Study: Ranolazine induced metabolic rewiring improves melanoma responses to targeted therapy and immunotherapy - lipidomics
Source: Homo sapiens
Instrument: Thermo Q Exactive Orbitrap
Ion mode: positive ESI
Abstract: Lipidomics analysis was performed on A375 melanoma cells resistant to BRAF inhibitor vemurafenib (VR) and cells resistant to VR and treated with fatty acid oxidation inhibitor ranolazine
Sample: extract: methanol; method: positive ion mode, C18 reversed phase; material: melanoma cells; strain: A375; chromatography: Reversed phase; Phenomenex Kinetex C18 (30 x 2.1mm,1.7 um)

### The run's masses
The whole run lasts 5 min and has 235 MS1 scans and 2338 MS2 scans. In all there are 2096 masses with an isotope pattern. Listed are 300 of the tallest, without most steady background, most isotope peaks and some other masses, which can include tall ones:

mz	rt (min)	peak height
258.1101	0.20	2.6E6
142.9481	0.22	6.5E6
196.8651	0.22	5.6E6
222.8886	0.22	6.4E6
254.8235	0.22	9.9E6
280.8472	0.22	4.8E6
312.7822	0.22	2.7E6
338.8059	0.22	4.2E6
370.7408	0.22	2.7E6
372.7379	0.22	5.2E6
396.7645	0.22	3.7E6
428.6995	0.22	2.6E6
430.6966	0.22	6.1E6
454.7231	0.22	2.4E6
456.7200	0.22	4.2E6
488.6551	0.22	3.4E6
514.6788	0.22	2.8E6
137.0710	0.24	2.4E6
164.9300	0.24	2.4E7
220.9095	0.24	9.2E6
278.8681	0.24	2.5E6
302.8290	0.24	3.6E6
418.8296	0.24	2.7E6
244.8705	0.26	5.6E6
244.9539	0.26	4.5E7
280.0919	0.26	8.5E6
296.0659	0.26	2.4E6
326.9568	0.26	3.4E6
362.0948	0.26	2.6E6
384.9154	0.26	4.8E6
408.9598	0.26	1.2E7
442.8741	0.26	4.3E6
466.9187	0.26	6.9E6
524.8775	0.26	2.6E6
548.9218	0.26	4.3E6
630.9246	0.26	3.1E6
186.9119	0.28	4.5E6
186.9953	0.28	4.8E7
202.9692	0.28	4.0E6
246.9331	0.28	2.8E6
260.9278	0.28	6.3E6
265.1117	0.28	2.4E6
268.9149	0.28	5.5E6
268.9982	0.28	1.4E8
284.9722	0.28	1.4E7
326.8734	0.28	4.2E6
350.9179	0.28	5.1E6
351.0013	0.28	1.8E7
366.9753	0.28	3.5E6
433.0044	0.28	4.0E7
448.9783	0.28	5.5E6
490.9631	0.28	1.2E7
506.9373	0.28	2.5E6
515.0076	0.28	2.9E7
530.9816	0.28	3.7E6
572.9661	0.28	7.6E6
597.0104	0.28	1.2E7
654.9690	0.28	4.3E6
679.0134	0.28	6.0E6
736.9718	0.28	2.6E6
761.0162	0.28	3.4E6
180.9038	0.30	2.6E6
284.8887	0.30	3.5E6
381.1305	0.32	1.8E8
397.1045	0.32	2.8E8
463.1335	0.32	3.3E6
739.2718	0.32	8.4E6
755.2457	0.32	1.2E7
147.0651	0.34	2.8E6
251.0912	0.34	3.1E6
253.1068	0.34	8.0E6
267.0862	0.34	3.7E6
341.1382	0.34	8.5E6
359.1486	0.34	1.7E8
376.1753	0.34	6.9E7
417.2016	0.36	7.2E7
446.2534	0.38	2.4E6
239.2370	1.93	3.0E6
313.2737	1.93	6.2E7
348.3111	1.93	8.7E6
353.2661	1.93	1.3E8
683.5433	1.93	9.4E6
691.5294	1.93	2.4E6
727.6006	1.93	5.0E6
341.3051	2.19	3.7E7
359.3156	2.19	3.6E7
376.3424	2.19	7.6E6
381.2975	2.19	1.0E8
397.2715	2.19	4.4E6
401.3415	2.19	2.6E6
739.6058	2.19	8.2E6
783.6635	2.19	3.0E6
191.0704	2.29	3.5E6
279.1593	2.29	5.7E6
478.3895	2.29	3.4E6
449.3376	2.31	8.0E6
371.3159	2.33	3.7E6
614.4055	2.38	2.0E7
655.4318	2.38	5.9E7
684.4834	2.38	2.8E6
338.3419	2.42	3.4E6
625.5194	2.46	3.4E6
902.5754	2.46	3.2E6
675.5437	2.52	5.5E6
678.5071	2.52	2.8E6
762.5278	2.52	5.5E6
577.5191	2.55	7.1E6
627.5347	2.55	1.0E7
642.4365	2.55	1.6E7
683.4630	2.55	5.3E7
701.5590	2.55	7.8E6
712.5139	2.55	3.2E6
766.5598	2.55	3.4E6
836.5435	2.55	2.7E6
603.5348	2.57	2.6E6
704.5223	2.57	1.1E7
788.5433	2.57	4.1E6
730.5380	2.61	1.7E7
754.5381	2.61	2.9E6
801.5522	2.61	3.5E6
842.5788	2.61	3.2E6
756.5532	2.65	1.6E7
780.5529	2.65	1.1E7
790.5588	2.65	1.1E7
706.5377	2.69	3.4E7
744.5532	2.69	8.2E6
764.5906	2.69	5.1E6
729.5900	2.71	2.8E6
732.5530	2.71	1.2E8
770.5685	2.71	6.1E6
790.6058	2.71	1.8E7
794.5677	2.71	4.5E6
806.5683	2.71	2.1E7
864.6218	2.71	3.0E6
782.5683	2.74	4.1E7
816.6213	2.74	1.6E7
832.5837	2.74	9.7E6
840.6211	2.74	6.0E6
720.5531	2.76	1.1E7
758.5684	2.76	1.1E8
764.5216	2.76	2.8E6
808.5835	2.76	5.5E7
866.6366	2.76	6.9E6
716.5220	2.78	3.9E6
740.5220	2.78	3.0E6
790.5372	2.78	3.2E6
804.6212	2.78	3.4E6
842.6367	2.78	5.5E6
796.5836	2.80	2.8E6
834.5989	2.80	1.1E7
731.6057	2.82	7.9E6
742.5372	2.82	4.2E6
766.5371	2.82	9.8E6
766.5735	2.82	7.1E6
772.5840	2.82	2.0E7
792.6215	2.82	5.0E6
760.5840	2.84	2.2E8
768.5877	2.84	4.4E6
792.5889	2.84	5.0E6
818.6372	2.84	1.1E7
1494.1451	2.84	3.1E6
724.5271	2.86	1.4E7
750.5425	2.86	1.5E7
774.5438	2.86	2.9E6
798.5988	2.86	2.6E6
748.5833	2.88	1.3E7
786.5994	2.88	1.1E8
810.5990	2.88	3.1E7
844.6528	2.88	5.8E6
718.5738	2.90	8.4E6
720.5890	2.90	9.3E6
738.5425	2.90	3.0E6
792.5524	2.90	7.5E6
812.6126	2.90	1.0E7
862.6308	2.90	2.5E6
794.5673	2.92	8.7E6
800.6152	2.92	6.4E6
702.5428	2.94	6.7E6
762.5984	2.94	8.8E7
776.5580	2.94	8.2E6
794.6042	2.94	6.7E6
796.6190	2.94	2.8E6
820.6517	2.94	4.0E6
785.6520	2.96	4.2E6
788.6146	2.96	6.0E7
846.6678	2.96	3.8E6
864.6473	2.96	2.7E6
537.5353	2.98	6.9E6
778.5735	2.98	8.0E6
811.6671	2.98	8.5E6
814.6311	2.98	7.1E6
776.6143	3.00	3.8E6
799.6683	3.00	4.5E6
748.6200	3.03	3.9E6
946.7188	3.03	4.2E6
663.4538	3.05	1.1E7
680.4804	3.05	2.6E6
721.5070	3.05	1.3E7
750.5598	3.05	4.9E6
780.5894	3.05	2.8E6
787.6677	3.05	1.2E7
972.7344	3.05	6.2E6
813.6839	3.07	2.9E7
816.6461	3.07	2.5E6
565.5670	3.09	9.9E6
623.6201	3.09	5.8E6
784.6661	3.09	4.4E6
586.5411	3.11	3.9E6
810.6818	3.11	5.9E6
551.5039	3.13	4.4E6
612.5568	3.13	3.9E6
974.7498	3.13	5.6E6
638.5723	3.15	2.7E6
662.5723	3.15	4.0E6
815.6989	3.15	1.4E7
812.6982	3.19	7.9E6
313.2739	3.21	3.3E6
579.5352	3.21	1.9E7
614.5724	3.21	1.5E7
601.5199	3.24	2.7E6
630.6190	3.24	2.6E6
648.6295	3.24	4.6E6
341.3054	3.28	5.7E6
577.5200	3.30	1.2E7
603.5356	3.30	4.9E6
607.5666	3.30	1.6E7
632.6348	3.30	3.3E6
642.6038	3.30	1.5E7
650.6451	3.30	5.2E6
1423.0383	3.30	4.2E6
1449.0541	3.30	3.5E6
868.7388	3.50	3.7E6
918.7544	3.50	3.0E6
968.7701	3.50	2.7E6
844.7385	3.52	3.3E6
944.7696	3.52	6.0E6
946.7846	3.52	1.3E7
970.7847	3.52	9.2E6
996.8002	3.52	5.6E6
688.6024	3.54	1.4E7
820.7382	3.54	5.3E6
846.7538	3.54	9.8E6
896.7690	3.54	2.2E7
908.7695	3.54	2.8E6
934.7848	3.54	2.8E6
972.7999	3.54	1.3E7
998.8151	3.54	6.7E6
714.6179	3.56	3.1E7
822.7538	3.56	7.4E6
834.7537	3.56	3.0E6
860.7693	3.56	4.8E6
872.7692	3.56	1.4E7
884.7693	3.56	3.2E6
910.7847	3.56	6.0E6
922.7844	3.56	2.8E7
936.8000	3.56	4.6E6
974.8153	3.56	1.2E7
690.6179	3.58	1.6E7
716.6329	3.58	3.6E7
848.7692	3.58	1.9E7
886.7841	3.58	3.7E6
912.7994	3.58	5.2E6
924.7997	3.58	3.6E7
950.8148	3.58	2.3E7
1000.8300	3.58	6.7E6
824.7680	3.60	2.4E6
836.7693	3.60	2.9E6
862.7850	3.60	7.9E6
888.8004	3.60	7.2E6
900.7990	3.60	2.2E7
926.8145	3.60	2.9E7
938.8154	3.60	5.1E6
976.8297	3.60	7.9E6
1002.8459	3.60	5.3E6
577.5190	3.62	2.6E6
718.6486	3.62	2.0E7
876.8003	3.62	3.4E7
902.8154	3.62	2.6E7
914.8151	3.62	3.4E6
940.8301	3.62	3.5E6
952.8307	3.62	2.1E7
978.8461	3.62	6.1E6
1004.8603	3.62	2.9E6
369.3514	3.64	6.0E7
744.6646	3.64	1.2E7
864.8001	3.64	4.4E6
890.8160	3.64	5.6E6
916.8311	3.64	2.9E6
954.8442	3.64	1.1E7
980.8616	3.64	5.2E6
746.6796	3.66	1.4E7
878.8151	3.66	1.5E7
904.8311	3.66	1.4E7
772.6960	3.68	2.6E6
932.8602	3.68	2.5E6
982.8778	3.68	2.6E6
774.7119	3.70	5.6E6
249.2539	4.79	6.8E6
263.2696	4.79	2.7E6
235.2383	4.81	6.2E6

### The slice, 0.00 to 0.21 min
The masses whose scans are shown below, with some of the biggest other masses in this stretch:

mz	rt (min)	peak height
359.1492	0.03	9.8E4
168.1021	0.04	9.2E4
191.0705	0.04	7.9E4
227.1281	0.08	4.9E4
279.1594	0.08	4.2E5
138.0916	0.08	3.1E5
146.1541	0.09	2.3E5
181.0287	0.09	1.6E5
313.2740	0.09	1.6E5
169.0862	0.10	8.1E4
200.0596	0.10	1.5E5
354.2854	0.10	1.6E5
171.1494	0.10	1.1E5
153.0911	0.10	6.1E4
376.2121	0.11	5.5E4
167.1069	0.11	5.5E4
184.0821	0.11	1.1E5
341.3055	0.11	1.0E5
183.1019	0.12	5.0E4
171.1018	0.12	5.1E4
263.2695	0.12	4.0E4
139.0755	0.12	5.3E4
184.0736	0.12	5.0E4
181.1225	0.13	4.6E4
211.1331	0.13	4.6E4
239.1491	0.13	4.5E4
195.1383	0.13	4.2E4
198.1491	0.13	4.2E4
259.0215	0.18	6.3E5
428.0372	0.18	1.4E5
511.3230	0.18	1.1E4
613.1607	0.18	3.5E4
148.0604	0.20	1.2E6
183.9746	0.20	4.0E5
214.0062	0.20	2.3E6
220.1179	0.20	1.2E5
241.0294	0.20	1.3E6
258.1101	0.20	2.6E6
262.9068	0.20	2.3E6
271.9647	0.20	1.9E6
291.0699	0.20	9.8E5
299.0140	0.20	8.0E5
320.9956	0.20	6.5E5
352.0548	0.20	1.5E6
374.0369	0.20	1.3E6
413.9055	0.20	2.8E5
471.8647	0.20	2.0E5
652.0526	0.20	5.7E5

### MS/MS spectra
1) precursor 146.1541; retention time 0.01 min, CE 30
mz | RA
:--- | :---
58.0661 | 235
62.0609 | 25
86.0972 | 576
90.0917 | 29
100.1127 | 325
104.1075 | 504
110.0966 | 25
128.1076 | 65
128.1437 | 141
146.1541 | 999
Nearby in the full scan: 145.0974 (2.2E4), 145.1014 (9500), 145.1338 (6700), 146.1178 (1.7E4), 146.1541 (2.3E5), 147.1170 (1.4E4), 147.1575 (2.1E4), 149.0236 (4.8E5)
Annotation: C8H20NO+; most likely C8H19NO as [M+H]+. No structure assigned.
Possible structures for C8H19NO [M+H]+ (probability):
- 0.31 N-ethyl-N-propylpropan-1-amine oxide, CCC[N+]([O-])(CC)CCC
- 0.06 CCCC[N+](C)([O-])CCC (in silico)
- 0.63 not listed
Assigned peaks:
- 58.0661 C3H8N+ loss of C5H12O
- 62.0609 C2H8NO+ loss of C6H12
- 86.0972 C5H12N+ loss of C3H8O
- 90.0917 C4H12NO+ loss of C4H8
- 100.1127 C6H14N+ loss of C2H6O
- 104.1075 C5H14NO+ loss of C3H6
- 128.1437 C8H18N+ loss of H2O
- 146.1541 C8H20NO+ precursor

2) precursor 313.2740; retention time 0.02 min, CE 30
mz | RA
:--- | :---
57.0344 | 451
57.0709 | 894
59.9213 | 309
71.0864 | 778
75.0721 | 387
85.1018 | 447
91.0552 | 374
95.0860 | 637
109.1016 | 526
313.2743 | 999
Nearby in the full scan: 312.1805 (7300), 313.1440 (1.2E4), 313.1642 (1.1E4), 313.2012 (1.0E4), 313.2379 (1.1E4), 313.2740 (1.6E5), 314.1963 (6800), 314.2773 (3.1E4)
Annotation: The ion is C19H37O3+.
Assigned peaks:
- 57.0344 C3H5O+
- 57.0709 C4H9+
- 71.0864 C5H11+
- 85.1018 C6H13+
- 91.0552 C7H7+
- 95.0860 C7H11+
- 109.1016 C8H13+
- 313.2743 C19H37O3+ precursor

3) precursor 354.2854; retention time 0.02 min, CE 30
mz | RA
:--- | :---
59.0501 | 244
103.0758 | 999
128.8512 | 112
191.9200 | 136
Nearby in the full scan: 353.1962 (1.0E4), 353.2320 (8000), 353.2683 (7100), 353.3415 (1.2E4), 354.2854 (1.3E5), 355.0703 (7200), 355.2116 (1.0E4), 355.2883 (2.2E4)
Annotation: Best ion formula, uncertain: C17H40NO6+. A better scan would help confirm this.
Possible structures for C17H36O6 [M+NH4]+ (probability):
- 0.14 CCCCCCOCCOCCOCCOCCOCCOC
- 0.86 not listed
Assigned peaks:
- 59.0501 C3H7O+
- 103.0758 C5H11O2+

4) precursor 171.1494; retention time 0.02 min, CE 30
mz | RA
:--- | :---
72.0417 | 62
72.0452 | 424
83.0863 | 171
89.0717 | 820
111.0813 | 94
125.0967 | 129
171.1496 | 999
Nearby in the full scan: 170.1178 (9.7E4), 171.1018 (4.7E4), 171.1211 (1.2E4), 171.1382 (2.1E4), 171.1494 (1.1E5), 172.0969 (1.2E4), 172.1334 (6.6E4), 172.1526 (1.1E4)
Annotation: [M+H]+ of C9H18N2O; best candidate, uncertain: 3-Cyclohexyl-1,1-dimethylurea, CN(C)C(=O)NC1CCCCC1.
Possible structures for C9H18N2O [M+H]+ (probability):
- 0.59 3-Cyclohexyl-1,1-dimethylurea, CN(C)C(=O)NC1CCCCC1
- 0.41 not listed
Assigned peaks:
- 72.0452 C3H6NO+ loss of C6H13N
- 83.0863 C6H11+ loss of C3H8N2O
- 89.0717 C3H9N2O+ loss of C6H10
- 111.0813 C7H11O+ loss of C2H8N2
- 125.0967 C8H13O+ loss of CH6N2
- 171.1496 C9H19N2O+ precursor

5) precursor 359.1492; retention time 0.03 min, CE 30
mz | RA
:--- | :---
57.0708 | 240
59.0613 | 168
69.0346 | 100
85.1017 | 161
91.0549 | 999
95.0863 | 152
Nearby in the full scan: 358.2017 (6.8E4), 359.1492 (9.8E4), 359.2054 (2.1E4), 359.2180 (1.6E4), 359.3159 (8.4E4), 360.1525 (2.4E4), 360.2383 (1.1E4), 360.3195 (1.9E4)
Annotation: Best ion formula, uncertain: C20H23O6+. The spectrum may be mixed.
Possible structures for C20H22O6 [M+H]+ (probability):
- 0.10 OCC(O)C1OC(c2ccccc2)OC2COC(c3ccccc3)OC21
- 0.07 OC1C(OCc2ccccc2)OC2COC(c3ccccc3)OC2C1O
- 0.83 not listed
Assigned peaks:
- 57.0708 C4H9+
- 69.0346 C4H5O+
- 85.1017 C6H13+
- 91.0549 C7H7+
- 95.0863 C7H11+

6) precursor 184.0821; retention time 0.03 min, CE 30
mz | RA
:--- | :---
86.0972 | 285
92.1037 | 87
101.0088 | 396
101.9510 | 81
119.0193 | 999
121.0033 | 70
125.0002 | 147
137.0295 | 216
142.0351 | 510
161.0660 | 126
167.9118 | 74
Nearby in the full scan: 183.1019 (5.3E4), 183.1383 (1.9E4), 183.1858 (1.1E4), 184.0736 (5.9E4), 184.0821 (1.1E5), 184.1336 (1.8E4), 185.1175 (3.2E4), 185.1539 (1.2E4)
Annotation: Precursor loses C3H6 to 142.0351.

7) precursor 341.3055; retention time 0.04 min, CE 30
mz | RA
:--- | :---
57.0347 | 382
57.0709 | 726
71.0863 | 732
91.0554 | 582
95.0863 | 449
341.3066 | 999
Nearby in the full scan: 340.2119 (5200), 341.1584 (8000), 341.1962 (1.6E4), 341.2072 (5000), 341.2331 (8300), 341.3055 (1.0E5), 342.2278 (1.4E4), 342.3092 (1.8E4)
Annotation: The ion is C21H41O3+.
Assigned peaks:
- 57.0347 C3H5O+
- 57.0709 C4H9+
- 71.0863 C5H11+
- 91.0554 C7H7+
- 95.0863 C7H11+
- 341.3066 C21H41O3+ precursor

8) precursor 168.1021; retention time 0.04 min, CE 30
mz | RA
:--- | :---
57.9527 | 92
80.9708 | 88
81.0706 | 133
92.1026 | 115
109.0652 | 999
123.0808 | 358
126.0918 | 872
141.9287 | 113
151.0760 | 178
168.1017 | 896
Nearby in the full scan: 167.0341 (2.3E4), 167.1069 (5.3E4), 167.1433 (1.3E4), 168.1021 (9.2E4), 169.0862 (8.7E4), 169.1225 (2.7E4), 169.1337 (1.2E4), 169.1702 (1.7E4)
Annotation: C9H14NO2+; most likely C9H13NO2 as [M+H]+. No structure assigned.
Possible structures (probability):
- 0.48 Azaspirodecanedione, O=C1CC2(CCCC2)CC(=O)N1 as [M+H]+
- 0.12 p-Tolyl acetate, CC(=O)Oc1ccc(C)cc1 as [M+NH4]+
- 0.04 o-Tolyl acetate, CC(=O)Oc1ccccc1C as [M+NH4]+
- 0.36 not listed
Assigned peaks:
- 81.0706 C6H9+ loss of C3H5NO2
- 109.0652 C7H9O+ loss of C2H5NO
- 123.0808 C8H11O+ loss of CH3NO
- 126.0918 C7H12NO+ loss of C2H2O
- 151.0760 C9H11O2+ loss of NH3
- 168.1017 C9H14NO2+ precursor

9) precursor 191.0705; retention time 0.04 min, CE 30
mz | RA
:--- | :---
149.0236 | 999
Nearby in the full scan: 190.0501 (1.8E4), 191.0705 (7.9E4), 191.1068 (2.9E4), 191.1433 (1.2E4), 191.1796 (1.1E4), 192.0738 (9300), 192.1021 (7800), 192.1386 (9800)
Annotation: The ion is C11H11O3+.
Possible structures for C11H12O4 [M+H-H2O]+ (probability):
- 0.19 2-propoxycarbonylbenzoic acid, CCCOC(=O)c1ccccc1C(=O)O
- 0.81 not listed
Assigned peaks:
- 149.0236 C8H5O3+ loss of C3H6

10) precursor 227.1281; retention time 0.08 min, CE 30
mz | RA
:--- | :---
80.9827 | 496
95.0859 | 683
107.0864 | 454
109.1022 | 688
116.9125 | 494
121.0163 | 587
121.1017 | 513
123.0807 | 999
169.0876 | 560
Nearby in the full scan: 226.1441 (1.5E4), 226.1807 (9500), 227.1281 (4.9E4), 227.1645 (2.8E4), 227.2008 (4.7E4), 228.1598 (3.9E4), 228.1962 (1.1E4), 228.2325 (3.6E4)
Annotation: The ion is C12H19O4+.
Possible structures for C12H18O4 [M+H]+ (probability):
- 0.12 petchioic A, CCC1=CC(CC(=O)OC)(C(=O)O)CCC1
- 0.04 CC(=O)OC(CC1C(C=O)C1(C)C)C(C)=O
- 0.84 not listed
Assigned peaks:
- 95.0859 C7H11+ loss of C5H8O4
- 107.0864 C8H11+ loss of C4H8O4
- 109.1022 C8H13+ loss of C4H6O4
- 121.1017 C9H13+ loss of C3H6O4
- 123.0807 C8H11O+ loss of C4H8O3
- 169.0876 C9H13O3+ loss of C3H6O

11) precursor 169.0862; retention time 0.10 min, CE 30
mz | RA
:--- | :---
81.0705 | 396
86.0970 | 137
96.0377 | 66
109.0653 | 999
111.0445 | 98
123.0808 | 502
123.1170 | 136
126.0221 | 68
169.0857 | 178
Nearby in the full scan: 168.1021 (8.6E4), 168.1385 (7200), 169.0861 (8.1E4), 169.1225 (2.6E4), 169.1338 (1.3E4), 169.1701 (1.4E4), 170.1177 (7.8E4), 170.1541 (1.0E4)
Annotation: The ion is best explained as C9H13O3+.
Assigned peaks:
- 81.0705 C6H9+ loss of C3H4O3
- 109.0653 C7H9O+ loss of C2H4O2
- 111.0445 C6H7O2+ loss of C3H6O
- 123.0808 C8H11O+ loss of CH2O2
- 169.0857 C9H13O3+ precursor

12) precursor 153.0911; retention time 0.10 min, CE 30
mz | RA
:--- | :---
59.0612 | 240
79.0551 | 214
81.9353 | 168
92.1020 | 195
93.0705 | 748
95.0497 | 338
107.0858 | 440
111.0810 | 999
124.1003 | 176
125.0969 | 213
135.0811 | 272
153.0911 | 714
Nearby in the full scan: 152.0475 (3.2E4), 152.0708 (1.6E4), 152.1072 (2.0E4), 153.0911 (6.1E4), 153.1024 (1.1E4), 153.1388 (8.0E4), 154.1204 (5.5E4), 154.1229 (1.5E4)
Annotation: The ion is C9H13O2+.
Assigned peaks:
- 79.0551 C6H7+ loss of C3H6O2
- 93.0705 C7H9+ loss of C2H4O2
- 95.0497 C6H7O+ loss of C3H6O
- 107.0858 C8H11+ loss of CH2O2
- 111.0810 C7H11O+ loss of C2H2O
- 125.0969 C8H13O+ loss of CO
- 135.0811 C9H11O+ loss of H2O
- 153.0911 C9H13O2+ precursor

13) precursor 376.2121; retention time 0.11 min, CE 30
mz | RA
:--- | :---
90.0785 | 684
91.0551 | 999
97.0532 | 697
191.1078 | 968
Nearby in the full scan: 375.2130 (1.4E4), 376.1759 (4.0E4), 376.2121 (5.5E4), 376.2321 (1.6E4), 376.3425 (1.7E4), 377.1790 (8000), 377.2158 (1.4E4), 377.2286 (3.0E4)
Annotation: The ion is C21H30NO5+. A better scan would help confirm this. The spectrum may be mixed.
Assigned peaks:
- 91.0551 C7H7+
- 191.1078 C12H15O2+ loss of C9H15NO3

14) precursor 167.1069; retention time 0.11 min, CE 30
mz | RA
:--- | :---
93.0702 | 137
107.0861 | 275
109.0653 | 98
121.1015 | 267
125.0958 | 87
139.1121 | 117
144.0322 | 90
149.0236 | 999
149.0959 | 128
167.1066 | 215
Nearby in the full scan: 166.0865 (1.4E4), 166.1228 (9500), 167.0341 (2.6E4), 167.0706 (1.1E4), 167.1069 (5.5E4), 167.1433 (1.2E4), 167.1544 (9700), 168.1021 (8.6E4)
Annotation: The ion is C10H15O2+. The spectrum may be mixed.

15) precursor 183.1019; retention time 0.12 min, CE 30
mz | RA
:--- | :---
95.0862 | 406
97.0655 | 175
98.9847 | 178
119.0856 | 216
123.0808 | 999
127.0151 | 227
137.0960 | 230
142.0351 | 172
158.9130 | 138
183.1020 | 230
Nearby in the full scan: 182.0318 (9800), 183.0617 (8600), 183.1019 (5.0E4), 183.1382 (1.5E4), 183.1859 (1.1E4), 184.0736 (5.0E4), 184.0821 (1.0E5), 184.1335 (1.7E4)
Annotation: The ion is C10H15O3+.
Assigned peaks:
- 95.0862 C7H11+ loss of C3H4O3
- 97.0655 C6H9O+ loss of C4H6O2
- 119.0856 C9H11+ loss of CH2O2 + H2O
- 123.0808 C8H11O+ loss of C2H4O2
- 137.0960 C9H13O+ loss of CH2O2
- 183.1020 C10H15O3+ precursor

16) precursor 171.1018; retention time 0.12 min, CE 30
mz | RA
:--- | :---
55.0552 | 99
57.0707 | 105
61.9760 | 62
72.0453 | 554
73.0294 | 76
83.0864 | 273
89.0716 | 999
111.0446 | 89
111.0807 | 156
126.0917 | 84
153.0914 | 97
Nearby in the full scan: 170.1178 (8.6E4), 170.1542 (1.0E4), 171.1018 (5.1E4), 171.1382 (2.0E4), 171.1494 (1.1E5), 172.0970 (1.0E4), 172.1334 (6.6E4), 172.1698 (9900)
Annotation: The ion is C9H15O3+. The spectrum may be mixed.

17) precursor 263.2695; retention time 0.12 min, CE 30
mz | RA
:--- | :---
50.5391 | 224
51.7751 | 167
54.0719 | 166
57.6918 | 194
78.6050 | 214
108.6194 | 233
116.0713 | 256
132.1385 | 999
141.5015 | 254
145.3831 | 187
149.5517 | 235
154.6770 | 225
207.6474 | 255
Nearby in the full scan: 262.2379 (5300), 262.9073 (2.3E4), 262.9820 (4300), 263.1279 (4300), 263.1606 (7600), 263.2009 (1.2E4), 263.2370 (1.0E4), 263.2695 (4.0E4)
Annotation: Best ion formula, uncertain: C14H35N2O2+. A better scan would help confirm this. Much of the strong signal is not assigned to this ion. The spectrum may be mixed.

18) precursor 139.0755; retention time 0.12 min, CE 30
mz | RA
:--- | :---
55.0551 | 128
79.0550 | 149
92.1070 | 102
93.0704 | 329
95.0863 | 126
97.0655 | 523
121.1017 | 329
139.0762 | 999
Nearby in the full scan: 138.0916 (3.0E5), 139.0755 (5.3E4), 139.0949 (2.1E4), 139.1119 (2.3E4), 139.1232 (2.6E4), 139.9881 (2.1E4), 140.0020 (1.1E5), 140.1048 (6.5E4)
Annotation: The ion is C8H11O2+.
Possible structures for C8H10O2 [M+H]+ (probability):
- 0.05 2-Acetyl-3,5-dimethylfuran, CC(=O)c1oc(C)cc1C
- 0.05 3-Acetyl-2,5-dimethylfuran, CC(=O)c1cc(C)oc1C
- 0.04 1-(4,5-dimethylfuran-2-yl)ethanone, CC(=O)c1cc(C)c(C)o1
- 0.03 [(E)-hex-2-en-4-ynyl] acetate, CC#CC=CCOC(C)=O
- 0.83 not listed
Assigned peaks:
- 55.0551 C4H7+ loss of C4H4O2
- 79.0550 C6H7+ loss of C2H4O2
- 93.0704 C7H9+ loss of CH2O2
- 95.0863 C7H11+ loss of CO2
- 97.0655 C6H9O+ loss of C2H2O
- 139.0762 C8H11O2+ precursor

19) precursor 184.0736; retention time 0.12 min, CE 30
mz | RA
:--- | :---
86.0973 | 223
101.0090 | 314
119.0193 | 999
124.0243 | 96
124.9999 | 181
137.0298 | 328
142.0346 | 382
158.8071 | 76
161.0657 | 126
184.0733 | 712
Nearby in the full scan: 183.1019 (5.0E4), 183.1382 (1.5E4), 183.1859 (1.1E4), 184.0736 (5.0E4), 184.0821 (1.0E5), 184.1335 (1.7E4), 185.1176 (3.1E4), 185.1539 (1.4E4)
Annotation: The ion is C5H15NO4P+. A better scan would help confirm this. Much of the strong signal is not assigned to this ion. The spectrum may be mixed.

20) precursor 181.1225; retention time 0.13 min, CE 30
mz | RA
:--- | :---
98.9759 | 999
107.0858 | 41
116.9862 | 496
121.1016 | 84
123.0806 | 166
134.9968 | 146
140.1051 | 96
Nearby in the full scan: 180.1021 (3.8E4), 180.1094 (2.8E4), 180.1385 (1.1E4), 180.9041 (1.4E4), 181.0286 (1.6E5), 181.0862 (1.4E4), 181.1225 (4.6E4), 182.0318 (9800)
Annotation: The ion is C11H17O2+. Another ion of the same compound would help confirm this. Much of the strong signal is not assigned to this ion. The spectrum may be mixed.

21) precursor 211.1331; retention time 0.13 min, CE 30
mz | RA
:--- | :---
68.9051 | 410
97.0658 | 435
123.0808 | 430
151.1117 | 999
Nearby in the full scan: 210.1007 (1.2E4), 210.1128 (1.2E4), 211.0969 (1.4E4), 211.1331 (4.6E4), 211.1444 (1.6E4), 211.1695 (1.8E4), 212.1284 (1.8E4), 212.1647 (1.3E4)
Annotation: Best ion formula, uncertain: C12H19O3+. The spectrum may be mixed.
Assigned peaks:
- 97.0658 C6H9O+ loss of C6H10O2
- 123.0808 C8H11O+ loss of C4H8O2
- 151.1117 C10H15O+ loss of C2H4O2

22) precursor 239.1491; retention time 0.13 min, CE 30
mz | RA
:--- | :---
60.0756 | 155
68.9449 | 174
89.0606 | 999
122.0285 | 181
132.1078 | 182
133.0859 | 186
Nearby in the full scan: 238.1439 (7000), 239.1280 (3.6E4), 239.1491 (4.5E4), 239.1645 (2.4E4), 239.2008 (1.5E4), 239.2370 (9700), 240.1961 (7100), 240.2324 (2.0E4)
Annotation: Likely pentaethylene glycol, OCCOCCOCCOCCOCCO (C10H22O6, [M+H]+). The spectrum may be mixed.
Possible structures for C10H22O6 [M+H]+ (probability):
- 0.77 pentaethylene glycol, OCCOCCOCCOCCOCCO
- 0.23 not listed
Assigned peaks:
- 89.0606 C4H9O2+ (*CCOCCO)
- 133.0859 C6H13O3+ (*CCOCCOCCO)

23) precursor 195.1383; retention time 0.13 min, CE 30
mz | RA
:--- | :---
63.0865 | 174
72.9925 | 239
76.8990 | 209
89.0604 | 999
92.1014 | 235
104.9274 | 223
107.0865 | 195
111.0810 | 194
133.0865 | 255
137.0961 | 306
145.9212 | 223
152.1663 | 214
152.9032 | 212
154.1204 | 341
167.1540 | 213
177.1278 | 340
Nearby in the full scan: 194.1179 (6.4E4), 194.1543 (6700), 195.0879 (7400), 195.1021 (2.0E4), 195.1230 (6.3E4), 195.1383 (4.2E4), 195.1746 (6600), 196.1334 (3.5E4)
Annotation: Best ion formula, uncertain: C12H19O2+. The spectrum may be mixed.

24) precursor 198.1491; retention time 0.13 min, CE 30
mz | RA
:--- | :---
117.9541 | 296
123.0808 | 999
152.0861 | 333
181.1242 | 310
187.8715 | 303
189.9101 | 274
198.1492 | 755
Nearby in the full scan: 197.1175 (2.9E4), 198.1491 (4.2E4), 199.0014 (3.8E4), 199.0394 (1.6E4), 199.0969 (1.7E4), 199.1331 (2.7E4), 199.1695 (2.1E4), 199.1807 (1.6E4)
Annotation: The ion is C11H20NO2+.
Assigned peaks:
- 123.0808 C8H11O+ loss of C3H9NO
- 181.1242 C11H17O2+ loss of NH3
- 198.1492 C11H20NO2+ precursor

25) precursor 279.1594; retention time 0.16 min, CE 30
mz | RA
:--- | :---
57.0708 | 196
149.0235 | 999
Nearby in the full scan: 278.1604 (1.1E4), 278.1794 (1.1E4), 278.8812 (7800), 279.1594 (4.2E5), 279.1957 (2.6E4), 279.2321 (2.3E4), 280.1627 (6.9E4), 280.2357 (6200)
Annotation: [M+H]+ of C16H22O4; a weak lead is Diisobutyl phthalate, CC(C)COC(=O)c1ccccc1C(=O)OCC(C)C or something close to it.
Assigned peaks:
- 57.0708 C4H9+
- 149.0235 C8H5O3+ loss of C8H18O

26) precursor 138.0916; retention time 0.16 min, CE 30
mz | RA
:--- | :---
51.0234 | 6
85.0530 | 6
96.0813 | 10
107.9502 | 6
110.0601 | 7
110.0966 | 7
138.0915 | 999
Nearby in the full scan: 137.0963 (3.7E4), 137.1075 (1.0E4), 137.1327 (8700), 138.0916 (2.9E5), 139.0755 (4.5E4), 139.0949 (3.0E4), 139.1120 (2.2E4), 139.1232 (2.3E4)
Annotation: Best ion formula, uncertain: C8H12NO+.
Possible structures for C8H11NO [M+H]+ (probability):
- 0.28 1-ethyl-4-methylidenepyridin-2-one, C=C1C=CN(CC)C(=O)C1
- 0.13 7-ethenyl-4-azaspiro[2.4]heptan-5-one, C=CC1CC(=O)NC12CC2
- 0.05 3-methyl-2-azabicyclo[2.2.2]oct-2-en-5-one, CC1=NC2CCC1C(=O)C2
- 0.54 not listed
Assigned peaks:
- 51.0234 C4H3+ loss of C4H9NO
- 96.0813 C6H10N+ loss of C2H2O
- 110.0601 C6H8NO+ loss of C2H4
- 110.0966 C7H12N+ loss of CO
- 138.0915 C8H12NO+ precursor

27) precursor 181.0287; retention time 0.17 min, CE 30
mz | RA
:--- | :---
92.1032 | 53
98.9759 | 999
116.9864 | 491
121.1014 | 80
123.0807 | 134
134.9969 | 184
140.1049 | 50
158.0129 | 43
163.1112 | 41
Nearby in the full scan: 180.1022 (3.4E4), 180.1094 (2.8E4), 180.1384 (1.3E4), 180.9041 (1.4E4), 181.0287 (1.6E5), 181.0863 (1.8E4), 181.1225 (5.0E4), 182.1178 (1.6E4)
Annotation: Reads as inorganic or metal-containing ion.

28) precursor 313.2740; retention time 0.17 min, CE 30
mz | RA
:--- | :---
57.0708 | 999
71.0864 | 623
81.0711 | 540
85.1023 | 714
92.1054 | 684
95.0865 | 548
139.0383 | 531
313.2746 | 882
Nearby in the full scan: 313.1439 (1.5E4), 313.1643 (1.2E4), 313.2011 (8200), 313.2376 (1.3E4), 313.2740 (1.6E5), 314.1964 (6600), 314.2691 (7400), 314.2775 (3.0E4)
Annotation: The ion is C19H37O3+.
Assigned peaks:
- 57.0708 C4H9+
- 71.0864 C5H11+
- 81.0711 C6H9+
- 85.1023 C6H13+
- 95.0865 C7H11+
- 313.2746 C19H37O3+ precursor

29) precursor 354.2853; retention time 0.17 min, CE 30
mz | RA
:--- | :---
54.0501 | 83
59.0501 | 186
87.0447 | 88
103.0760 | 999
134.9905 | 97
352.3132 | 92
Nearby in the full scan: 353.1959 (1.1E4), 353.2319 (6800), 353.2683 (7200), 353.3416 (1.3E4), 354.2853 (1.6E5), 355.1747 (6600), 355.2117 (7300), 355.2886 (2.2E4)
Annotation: C17H40NO6+; most likely C17H36O6 as [M+NH4]+. No structure assigned.
Possible structures for C17H36O6 [M+NH4]+ (probability):
- 0.32 CCCCOCCOCCOCOCCOCCOCCCC
- 0.68 not listed
Assigned peaks:
- 59.0501 C3H7O+
- 87.0447 C4H7O2+
- 103.0760 C5H11O2+

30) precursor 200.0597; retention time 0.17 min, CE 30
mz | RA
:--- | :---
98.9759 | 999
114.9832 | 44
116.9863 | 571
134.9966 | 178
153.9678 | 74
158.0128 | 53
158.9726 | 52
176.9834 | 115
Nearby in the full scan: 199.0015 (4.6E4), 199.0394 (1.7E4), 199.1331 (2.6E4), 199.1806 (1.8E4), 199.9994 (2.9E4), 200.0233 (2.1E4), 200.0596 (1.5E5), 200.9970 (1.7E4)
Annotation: Probably not a sample metabolite as such: calcium adduct ion, CaC7H14NO3+.

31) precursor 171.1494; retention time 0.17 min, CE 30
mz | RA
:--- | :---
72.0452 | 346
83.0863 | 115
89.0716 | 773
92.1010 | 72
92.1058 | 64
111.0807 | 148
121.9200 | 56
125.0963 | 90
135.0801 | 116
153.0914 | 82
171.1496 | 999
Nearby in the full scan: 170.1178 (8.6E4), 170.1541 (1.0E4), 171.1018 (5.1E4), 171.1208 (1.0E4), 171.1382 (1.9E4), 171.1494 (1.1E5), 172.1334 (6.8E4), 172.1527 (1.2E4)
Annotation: [M+H]+ of C9H18N2O; best candidate, uncertain: 3-Cyclohexyl-1,1-dimethylurea, CN(C)C(=O)NC1CCCCC1.
Possible structures for C9H18N2O [M+H]+ (probability):
- 0.63 3-Cyclohexyl-1,1-dimethylurea, CN(C)C(=O)NC1CCCCC1
- 0.37 not listed
Assigned peaks:
- 72.0452 C3H6NO+ loss of C6H13N
- 83.0863 C6H11+ loss of C3H8N2O
- 89.0716 C3H9N2O+ loss of C6H10
- 111.0807 C7H11O+ loss of C2H8N2
- 125.0963 C8H13O+ loss of CH6N2
- 171.1496 C9H19N2O+ precursor

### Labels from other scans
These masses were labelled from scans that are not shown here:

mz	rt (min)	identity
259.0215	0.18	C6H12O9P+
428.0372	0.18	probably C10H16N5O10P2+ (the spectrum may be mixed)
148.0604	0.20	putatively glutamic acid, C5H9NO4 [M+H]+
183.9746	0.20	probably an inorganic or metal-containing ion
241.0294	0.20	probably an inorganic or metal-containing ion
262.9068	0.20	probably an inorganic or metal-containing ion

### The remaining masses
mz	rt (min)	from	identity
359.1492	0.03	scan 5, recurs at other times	tentatively C20H23O6+ (the spectrum may be mixed) (perhaps background, or a peak's tail)
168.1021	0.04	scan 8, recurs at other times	probably C9H13NO2 [M+H]+ (perhaps background, or a peak's tail)
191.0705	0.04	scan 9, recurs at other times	C11H11O3+ (perhaps background, or a peak's tail)
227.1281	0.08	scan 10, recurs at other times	C12H19O4+ (perhaps background, or a peak's tail)
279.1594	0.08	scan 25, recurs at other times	tentatively Diisobutyl phthalate or an isomer, C16H22O4 [M+H]+, usually a lab contaminant (perhaps background, or a peak's tail)
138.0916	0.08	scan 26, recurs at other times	tentatively C8H12NO+ (perhaps background, or a peak's tail)
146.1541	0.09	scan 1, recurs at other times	probably C8H19NO [M+H]+ (perhaps background, or a peak's tail)
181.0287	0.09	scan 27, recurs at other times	probably an inorganic or metal-containing ion (perhaps background, or a peak's tail)
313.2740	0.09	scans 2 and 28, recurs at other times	C19H37O3+ (perhaps background, or a peak's tail)
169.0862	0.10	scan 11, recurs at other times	C9H13O3+ (perhaps background, or a peak's tail)
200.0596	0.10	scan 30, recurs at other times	probably a calcium adduct ion (perhaps background, or a peak's tail)
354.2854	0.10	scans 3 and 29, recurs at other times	probably C17H36O6 [M+NH4]+ (perhaps background, or a peak's tail)
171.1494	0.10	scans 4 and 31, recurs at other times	tentatively 3-Cyclohexyl-1,1-dimethylurea, C9H18N2O [M+H]+ (perhaps background, or a peak's tail)
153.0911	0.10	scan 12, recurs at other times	C9H13O2+ (perhaps background, or a peak's tail)
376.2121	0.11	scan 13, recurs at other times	probably C21H30NO5+ (the spectrum may be mixed) (perhaps background, or a peak's tail)
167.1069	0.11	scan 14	probably C10H15O2+ (the spectrum may be mixed)
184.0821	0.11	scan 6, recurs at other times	unassigned (perhaps background, or a peak's tail)
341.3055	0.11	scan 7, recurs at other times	C21H41O3+ (perhaps background, or a peak's tail)
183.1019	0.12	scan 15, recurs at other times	C10H15O3+ (perhaps background, or a peak's tail)
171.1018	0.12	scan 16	probably C9H15O3+ (the spectrum may be mixed)
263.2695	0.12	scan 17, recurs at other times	tentatively C14H35N2O2+ (the spectrum may be mixed) (perhaps background, or a peak's tail)
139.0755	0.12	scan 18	C8H11O2+
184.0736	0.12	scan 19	probably C5H15NO4P+ (the spectrum may be mixed)
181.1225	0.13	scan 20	probably C11H17O2+ (the spectrum may be mixed)
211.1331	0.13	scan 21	tentatively C12H19O3+ (the spectrum may be mixed)
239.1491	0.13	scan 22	likely pentaethylene glycol, C10H22O6 [M+H]+ (the spectrum may be mixed), usually a lab contaminant
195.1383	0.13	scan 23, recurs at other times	tentatively C12H19O2+ (the spectrum may be mixed) (perhaps background, or a peak's tail)
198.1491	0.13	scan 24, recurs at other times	C11H20NO2+ (perhaps background, or a peak's tail)
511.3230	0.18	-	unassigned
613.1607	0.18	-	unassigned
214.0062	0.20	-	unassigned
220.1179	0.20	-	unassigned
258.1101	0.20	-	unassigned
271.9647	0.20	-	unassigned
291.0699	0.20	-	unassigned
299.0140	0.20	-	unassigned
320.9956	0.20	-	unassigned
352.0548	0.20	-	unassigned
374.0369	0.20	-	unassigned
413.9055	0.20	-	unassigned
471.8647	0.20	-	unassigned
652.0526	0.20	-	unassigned